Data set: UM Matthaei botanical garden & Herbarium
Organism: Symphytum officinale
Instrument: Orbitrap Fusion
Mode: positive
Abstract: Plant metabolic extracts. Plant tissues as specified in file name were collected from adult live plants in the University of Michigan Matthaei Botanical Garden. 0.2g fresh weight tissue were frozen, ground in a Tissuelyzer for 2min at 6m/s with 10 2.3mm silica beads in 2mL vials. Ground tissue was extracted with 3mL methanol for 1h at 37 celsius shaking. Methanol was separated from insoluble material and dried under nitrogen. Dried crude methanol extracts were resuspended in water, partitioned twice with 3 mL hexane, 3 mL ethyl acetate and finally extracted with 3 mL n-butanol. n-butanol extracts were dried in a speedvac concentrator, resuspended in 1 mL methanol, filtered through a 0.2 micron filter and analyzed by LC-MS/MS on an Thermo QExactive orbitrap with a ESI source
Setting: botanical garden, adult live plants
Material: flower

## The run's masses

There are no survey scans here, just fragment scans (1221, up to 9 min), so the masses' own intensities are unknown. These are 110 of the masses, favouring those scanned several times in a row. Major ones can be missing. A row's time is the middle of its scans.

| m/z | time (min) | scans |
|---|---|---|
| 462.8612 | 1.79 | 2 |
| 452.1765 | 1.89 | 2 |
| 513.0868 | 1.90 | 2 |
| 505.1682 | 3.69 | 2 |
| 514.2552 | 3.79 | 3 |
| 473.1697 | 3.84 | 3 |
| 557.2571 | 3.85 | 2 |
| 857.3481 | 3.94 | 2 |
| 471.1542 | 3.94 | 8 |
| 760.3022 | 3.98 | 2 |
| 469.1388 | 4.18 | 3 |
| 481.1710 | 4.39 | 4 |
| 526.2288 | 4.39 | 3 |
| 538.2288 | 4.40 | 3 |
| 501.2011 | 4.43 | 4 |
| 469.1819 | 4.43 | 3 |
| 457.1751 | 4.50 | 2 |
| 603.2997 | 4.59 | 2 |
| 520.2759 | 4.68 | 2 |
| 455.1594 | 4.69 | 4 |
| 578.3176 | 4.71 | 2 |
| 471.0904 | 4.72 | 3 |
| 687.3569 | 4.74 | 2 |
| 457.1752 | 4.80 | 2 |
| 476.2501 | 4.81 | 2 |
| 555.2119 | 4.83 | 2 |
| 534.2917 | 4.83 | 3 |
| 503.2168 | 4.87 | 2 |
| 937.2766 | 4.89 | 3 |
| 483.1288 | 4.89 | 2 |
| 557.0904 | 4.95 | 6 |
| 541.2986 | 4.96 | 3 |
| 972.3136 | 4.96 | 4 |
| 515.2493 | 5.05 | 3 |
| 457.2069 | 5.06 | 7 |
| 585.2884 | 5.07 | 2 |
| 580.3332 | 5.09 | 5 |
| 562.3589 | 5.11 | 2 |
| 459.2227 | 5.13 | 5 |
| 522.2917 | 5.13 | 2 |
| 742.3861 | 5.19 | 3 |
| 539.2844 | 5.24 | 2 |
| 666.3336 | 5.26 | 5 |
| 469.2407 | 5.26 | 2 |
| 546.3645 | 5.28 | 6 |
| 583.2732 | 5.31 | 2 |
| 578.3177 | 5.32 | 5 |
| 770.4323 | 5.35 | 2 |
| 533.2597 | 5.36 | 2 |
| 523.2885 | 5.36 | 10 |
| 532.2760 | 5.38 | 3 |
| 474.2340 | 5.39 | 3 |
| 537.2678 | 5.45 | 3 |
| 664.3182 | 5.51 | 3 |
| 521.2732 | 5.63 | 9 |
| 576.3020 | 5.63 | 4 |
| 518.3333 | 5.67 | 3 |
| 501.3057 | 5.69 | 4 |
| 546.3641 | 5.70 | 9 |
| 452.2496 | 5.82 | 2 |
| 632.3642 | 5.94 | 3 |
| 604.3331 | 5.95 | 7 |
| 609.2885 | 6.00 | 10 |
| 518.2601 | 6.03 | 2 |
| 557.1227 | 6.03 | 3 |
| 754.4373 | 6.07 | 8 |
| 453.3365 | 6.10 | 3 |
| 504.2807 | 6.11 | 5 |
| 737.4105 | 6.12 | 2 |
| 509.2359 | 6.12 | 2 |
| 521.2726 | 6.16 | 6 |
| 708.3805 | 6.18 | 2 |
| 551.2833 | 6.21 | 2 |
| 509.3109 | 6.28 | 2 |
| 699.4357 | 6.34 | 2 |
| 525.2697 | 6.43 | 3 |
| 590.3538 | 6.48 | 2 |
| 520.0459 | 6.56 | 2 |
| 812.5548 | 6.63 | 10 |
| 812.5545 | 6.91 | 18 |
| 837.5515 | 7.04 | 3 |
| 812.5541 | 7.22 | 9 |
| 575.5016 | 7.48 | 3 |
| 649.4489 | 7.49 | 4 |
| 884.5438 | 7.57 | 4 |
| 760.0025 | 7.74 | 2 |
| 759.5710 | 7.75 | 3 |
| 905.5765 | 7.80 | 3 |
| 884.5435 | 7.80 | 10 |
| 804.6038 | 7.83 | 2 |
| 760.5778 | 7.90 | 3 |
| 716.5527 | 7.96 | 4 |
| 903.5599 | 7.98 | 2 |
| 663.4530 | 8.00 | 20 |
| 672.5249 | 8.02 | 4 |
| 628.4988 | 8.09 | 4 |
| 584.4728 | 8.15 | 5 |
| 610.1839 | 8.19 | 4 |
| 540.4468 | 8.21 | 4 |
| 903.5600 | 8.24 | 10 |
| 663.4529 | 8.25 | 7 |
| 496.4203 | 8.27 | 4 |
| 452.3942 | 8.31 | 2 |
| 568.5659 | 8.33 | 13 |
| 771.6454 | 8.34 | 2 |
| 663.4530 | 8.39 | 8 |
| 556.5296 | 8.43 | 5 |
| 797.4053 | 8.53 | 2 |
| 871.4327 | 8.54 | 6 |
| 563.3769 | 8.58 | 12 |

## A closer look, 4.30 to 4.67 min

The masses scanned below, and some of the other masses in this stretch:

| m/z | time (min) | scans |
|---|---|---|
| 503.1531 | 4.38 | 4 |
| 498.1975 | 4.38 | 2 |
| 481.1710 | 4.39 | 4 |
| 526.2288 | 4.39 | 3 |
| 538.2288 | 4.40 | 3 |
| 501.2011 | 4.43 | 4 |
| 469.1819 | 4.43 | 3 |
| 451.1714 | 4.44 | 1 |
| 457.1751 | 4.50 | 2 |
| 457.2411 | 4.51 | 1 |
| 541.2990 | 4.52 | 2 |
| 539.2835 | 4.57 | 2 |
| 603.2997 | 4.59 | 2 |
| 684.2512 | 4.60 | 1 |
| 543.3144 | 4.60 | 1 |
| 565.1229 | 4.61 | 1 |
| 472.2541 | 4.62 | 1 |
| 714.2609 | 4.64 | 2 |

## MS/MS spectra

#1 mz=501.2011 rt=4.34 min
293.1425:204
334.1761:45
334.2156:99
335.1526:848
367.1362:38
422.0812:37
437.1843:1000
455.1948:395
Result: Formula candidates: C29H29N2O6+ 0.40. Precursor loses CH2O2 to 455.1948, CH2O2 + H2O to 437.1843.

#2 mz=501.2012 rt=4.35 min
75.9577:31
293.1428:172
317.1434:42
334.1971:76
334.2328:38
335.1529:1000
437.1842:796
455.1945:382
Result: Formula candidates: C21H33N4O8S+ 0.13. Precursor loses CH2O2 to 455.1945, CH2O2 + H2O to 437.1842.

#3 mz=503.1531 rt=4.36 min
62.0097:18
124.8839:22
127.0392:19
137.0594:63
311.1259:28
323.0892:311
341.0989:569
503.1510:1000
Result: Ion C23H28NaO11+, likely [M+Na]+ of C23H28O11; structure open.
Assigned peaks: m/z 137.0594 C8H9O2+; m/z 311.1259 C17H20NaO4+; m/z 323.0892 C17H16NaO5+; m/z 341.0989 C17H18NaO6+; m/z 503.1510 C23H28NaO11+ precursor

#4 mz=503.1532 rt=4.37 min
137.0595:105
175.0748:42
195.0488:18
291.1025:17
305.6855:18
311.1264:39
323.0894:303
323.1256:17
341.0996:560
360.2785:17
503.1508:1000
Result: Ion C23H28NaO11+, likely [M+Na]+ of C23H28O11; structure open.
Assigned peaks: m/z 137.0595 C8H9O2+; m/z 175.0748 C11H11O2+; m/z 311.1264 C17H20NaO4+; m/z 323.0894 C17H16NaO5+; m/z 341.0996 C17H18NaO6+; m/z 503.1508 C23H28NaO11+ precursor

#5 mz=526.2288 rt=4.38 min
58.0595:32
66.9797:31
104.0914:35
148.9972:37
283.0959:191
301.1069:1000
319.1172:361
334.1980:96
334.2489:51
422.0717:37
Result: Tentative composition C25H36NO11+.
Structure candidates for C25H32O11 [M+NH4]+, most likely first: 11% COc1cc(C2Oc3cc(CCCOC4OC(OC)C(O)C(O)C4O)ccc3OC2CO)ccc1O; 89% none of these
Assigned peaks: m/z 283.0959 C17H15O4+; m/z 301.1069 C17H17O5+; m/z 319.1172 C17H19O6+

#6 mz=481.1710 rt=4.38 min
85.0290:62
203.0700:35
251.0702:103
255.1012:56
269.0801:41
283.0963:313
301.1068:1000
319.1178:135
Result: Elutes with scan 3, and together they fit one molecule, C23H28O11, as [M+Na]+ there and [M+H]+ here. The ion is then C23H29O11+.
Assigned peaks: m/z 85.0290 C4H5O2+; m/z 251.0702 C16H11O3+; m/z 255.1012 C16H15O3+; m/z 269.0801 C16H13O4+; m/z 283.0963 C17H15O4+; m/z 301.1068 C17H17O5+; m/z 319.1178 C17H19O6+

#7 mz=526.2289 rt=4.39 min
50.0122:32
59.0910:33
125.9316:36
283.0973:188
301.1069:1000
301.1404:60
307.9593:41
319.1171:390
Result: Tentative composition C25H36NO11+.
Structure candidates for C25H32O11 [M+NH4]+, most likely first: 11% COc1cc(C2Oc3cc(CCCOC4OC(OC)C(O)C(O)C4O)ccc3OC2CO)ccc1O; 89% none of these
Assigned peaks: m/z 283.0973 C17H15O4+; m/z 301.1069 C17H17O5+; m/z 319.1171 C17H19O6+

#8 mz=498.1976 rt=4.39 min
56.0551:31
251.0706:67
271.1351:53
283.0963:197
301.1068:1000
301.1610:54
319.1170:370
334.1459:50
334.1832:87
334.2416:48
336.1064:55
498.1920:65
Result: Comes out with scan 3, and the two masses fit one molecule, C23H28O11, as [M+Na]+ there and [M+NH4]+ here. That would make the ion C23H32NO11+.
Assigned peaks: m/z 251.0706 C16H11O3+; m/z 301.1068 C17H17O5+; m/z 319.1170 C17H19O6+; m/z 336.1064 C16H18NO7+; m/z 498.1920 C23H32NO11+ precursor

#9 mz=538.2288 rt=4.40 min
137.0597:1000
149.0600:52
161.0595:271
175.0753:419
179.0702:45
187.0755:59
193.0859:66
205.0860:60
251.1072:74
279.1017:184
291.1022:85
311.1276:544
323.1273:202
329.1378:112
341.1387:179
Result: [M+NH4]+ of C26H32O11; a weak lead is COc1cc(C2Oc3c(OC)cc(C=CCO)cc3C2COC2OC(CO)C(O)C(O)C2O)ccc1O or something close to it. Likely class: 2-arylbenzofuran flavonoids.
Assigned peaks: m/z 137.0597 C8H9O2+; m/z 149.0600 C9H9O2+; m/z 161.0595 C10H9O2+; m/z 175.0753 C11H11O2+; m/z 179.0702 C10H11O3+; m/z 187.0755 C12H11O2+; m/z 193.0859 C11H13O3+; m/z 205.0860 C12H13O3+; m/z 251.1072 C17H15O2+; m/z 279.1017 C18H15O3+; m/z 291.1022 C19H15O3+; m/z 311.1276 C19H19O4+; m/z 329.1378 C19H21O5+; m/z 341.1387 C20H21O5+

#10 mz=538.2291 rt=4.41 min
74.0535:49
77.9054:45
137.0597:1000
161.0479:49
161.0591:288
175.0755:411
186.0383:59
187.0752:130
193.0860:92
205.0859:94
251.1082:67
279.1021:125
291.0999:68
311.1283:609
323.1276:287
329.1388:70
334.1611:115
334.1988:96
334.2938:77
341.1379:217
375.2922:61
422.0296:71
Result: [M+NH4]+ of C26H32O11; a weak lead is COc1cc(C2Oc3c(OC)cc(C=CCO)cc3C2COC2OC(CO)C(O)C(O)C2O)ccc1O or something close to it.
Assigned peaks: m/z 137.0597 C8H9O2+; m/z 161.0591 C10H9O2+; m/z 175.0755 C11H11O2+; m/z 187.0752 C12H11O2+; m/z 193.0860 C11H13O3+; m/z 205.0859 C12H13O3+; m/z 251.1082 C17H15O2+; m/z 279.1021 C18H15O3+; m/z 311.1283 C19H19O4+; m/z 329.1388 C19H21O5+; m/z 341.1379 C20H21O5+

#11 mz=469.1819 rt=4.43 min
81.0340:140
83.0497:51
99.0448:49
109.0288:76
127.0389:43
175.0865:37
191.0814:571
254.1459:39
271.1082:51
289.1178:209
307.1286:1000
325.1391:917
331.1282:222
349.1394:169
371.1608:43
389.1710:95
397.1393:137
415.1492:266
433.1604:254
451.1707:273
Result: Tentative composition C21H29N2O10+.
Assigned peaks: m/z 81.0340 C5H5O+; m/z 83.0497 C5H7O+; m/z 99.0448 C5H7O2+; m/z 109.0288 C6H5O2+; m/z 127.0389 C6H7O3+; m/z 191.0814 C10H11N2O2+; m/z 271.1082 C15H15N2O3+; m/z 289.1178 C15H17N2O4+; m/z 307.1286 C15H19N2O5+; m/z 325.1391 C15H21N2O6+; m/z 331.1282 C17H19N2O5+; m/z 349.1394 C17H21N2O6+; m/z 371.1608 C20H23N2O5+; m/z 389.1710 C20H25N2O6+ loss of CH4O4; m/z 397.1393 C21H21N2O6+; m/z 415.1492 C21H23N2O7+ loss of 3 H2O; m/z 433.1604 C21H25N2O8+ loss of 2 H2O; m/z 451.1707 C21H27N2O9+ loss of H2O

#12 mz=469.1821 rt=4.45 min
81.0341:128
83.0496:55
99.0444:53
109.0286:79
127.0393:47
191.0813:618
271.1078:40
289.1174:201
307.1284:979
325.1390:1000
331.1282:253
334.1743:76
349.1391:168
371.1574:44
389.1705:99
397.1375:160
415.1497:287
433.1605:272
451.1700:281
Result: Tentative composition C21H29N2O10+.
Assigned peaks: m/z 81.0341 C5H5O+; m/z 83.0496 C5H7O+; m/z 99.0444 C5H7O2+; m/z 109.0286 C6H5O2+; m/z 127.0393 C6H7O3+; m/z 191.0813 C10H11N2O2+; m/z 289.1174 C15H17N2O4+; m/z 307.1284 C15H19N2O5+; m/z 325.1390 C15H21N2O6+; m/z 331.1282 C17H19N2O5+; m/z 349.1391 C17H21N2O6+; m/z 389.1705 C20H25N2O6+ loss of CH4O4; m/z 397.1375 C18H23NO9+•; m/z 415.1497 C21H23N2O7+ loss of 3 H2O; m/z 433.1605 C21H25N2O8+ loss of 2 H2O; m/z 451.1700 C21H27N2O9+ loss of H2O

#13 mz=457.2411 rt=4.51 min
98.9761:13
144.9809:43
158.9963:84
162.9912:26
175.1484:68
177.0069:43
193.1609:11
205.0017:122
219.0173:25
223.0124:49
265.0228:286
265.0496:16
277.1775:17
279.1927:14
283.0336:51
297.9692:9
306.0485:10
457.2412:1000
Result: The ion is C21H38NaO9+. A better scan would help confirm this.

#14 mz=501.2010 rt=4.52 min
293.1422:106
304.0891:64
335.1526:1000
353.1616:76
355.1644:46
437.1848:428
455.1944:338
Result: Formula candidates: C21H33N4O8S+ 0.11. Precursor loses CH2O2 to 455.1944, CH2O2 + H2O to 437.1848.

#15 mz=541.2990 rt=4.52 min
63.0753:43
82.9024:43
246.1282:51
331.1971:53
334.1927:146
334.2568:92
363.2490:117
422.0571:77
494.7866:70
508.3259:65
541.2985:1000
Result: Tentative composition C26H46NaO10+. A better scan would help confirm this.

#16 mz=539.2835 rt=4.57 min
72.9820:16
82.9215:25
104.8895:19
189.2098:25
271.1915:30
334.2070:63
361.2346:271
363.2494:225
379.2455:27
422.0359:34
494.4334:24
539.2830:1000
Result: Tentative composition C26H44NaO10+.
Assigned peaks: m/z 271.1915 C15H27O4+; m/z 361.2346 C20H34NaO4+; m/z 363.2494 C20H36NaO4+; m/z 379.2455 C20H36NaO5+; m/z 539.2830 C26H44NaO10+ precursor

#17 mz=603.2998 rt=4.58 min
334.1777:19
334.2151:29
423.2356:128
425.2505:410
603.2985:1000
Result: Ion C27H48NaO13+, likely [M+Na]+ of C27H48O13; structure open. A better scan would help confirm this.
Structure candidates for C27H48O13 [M+Na]+, most likely first: 11% C=CC(C)(CCC=C(C)CCC(OC1OC(CO)C(O)C(O)C1O)C(C)(C)O)OC1OC(CO)C(O)C(O)C1O (in silico); 4% C=CC(C)(CCC=C(C)CCC(O)C(C)(C)OC1OC(CO)C(O)C(O)C1O)OC1OC(CO)C(O)C(O)C1O (in silico); 85% none of these
Assigned peaks: m/z 423.2356 C21H36NaO7+; m/z 425.2505 C21H38NaO7+; m/z 603.2985 C27H48NaO13+ precursor

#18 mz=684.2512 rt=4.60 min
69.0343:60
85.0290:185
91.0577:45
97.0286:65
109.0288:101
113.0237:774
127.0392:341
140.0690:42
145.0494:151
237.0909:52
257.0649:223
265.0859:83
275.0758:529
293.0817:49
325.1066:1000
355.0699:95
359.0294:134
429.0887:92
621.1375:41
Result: Tentative composition C31H42NO16+.
Assigned peaks: m/z 69.0343 C4H5O+; m/z 85.0290 C4H5O2+; m/z 97.0286 C5H5O2+; m/z 109.0288 C6H5O2+; m/z 113.0237 C5H5O3+; m/z 127.0392 C6H7O3+; m/z 145.0494 C6H9O4+; m/z 237.0909 C16H13O2+; m/z 257.0649 C11H13O7+; m/z 265.0859 C17H13O3+; m/z 275.0758 C11H15O8+; m/z 293.0817 C18H13O4+; m/z 325.1066 C19H17O5+; m/z 359.0294 C16H9NO9+•; m/z 429.0887 C14H21O15+

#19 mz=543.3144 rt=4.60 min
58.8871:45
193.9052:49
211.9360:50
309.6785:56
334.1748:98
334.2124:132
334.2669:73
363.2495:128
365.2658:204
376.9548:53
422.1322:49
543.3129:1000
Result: Tentative composition C26H48NaO10+. This ion alone may not settle the call.
Assigned peaks: m/z 363.2495 C20H36NaO4+; m/z 365.2658 C20H38NaO4+; m/z 543.3129 C26H48NaO10+ precursor

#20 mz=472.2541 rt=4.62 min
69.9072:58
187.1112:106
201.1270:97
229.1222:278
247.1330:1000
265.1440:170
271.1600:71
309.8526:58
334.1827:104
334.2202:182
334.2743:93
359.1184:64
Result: Ion C23H38NO9+, likely [M+NH4]+ of C23H34O9; structure open. Likely class: Prenol lipids.
Assigned peaks: m/z 187.1112 C13H15O+; m/z 201.1270 C14H17O+; m/z 229.1222 C15H17O2+; m/z 247.1330 C15H19O3+; m/z 265.1440 C15H21O4+

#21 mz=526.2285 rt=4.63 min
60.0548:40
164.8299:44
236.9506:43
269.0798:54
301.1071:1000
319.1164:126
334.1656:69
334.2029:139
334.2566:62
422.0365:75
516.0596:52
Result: Tentative composition C25H36NO11+.
Assigned peaks: m/z 269.0798 C16H13O4+; m/z 301.1071 C17H17O5+; m/z 319.1164 C17H19O6+; m/z 334.1656 C18H24NO5+; m/z 334.2029 C19H28NO4+

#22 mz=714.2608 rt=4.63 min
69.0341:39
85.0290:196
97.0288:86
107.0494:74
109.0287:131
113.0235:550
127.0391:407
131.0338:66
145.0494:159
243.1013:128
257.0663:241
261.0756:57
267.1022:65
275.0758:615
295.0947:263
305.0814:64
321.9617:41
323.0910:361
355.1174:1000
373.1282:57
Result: Ion C32H44NO17+, likely [M+NH4]+ of C32H40O17; structure open.
Assigned peaks: m/z 85.0290 C4H5O2+; m/z 97.0288 C5H5O2+; m/z 107.0494 C7H7O+; m/z 109.0287 C6H5O2+; m/z 113.0235 C5H5O3+; m/z 127.0391 C6H7O3+; m/z 131.0338 C5H7O4+; m/z 145.0494 C6H9O4+; m/z 243.1013 C15H15O3+; m/z 257.0663 C11H13O7+; m/z 261.0756 C14H13O5+; m/z 267.1022 C17H15O3+; m/z 275.0758 C11H15O8+; m/z 305.0814 C19H13O4+; m/z 323.0910 C19H15O5+; m/z 355.1174 C20H19O6+; m/z 373.1282 C20H21O7+

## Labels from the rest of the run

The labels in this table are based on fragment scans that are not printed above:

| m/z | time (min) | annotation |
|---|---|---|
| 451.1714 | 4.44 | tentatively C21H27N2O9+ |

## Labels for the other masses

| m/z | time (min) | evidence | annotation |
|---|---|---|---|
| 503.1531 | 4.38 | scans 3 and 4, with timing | probably [M+Na]+ of the molecule that gives 481.1710 (C23H28O11) |
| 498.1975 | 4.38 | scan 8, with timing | probably [M+NH4]+ of the molecule that gives 481.1710 (C23H28O11) |
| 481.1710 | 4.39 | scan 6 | probably C23H28O11 [M+H]+ |
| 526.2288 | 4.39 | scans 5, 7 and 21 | tentatively C25H36NO11+ |
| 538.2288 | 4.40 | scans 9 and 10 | tentatively COc1cc(C2Oc3c(OC)cc(C=CCO)cc3C2COC2OC(CO)C(O)C(O)C2O)ccc1O or an isomer, C26H32O11 [M+NH4]+ |
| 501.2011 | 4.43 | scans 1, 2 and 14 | no label |
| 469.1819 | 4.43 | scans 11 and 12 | tentatively C21H29N2O10+ |
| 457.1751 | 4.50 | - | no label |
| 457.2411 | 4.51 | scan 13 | probably C21H38NaO9+ |
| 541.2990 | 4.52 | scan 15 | tentatively C26H46NaO10+ |
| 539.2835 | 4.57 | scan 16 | tentatively C26H44NaO10+ |
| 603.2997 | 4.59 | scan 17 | probably C27H48O13 [M+Na]+ |
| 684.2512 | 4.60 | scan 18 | tentatively C31H42NO16+ |
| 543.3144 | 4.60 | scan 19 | tentatively C26H48NaO10+ |
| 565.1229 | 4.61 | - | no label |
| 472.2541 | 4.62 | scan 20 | probably C23H34O9 [M+NH4]+ |
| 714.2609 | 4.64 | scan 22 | probably C32H40O17 [M+NH4]+ |

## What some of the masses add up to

- At 4.39 min, 3 masses probably come from one molecule, C23H28O11: 481.1710 [M+H]+, 503.1531 [M+Na]+ and 498.1975 [M+NH4]+.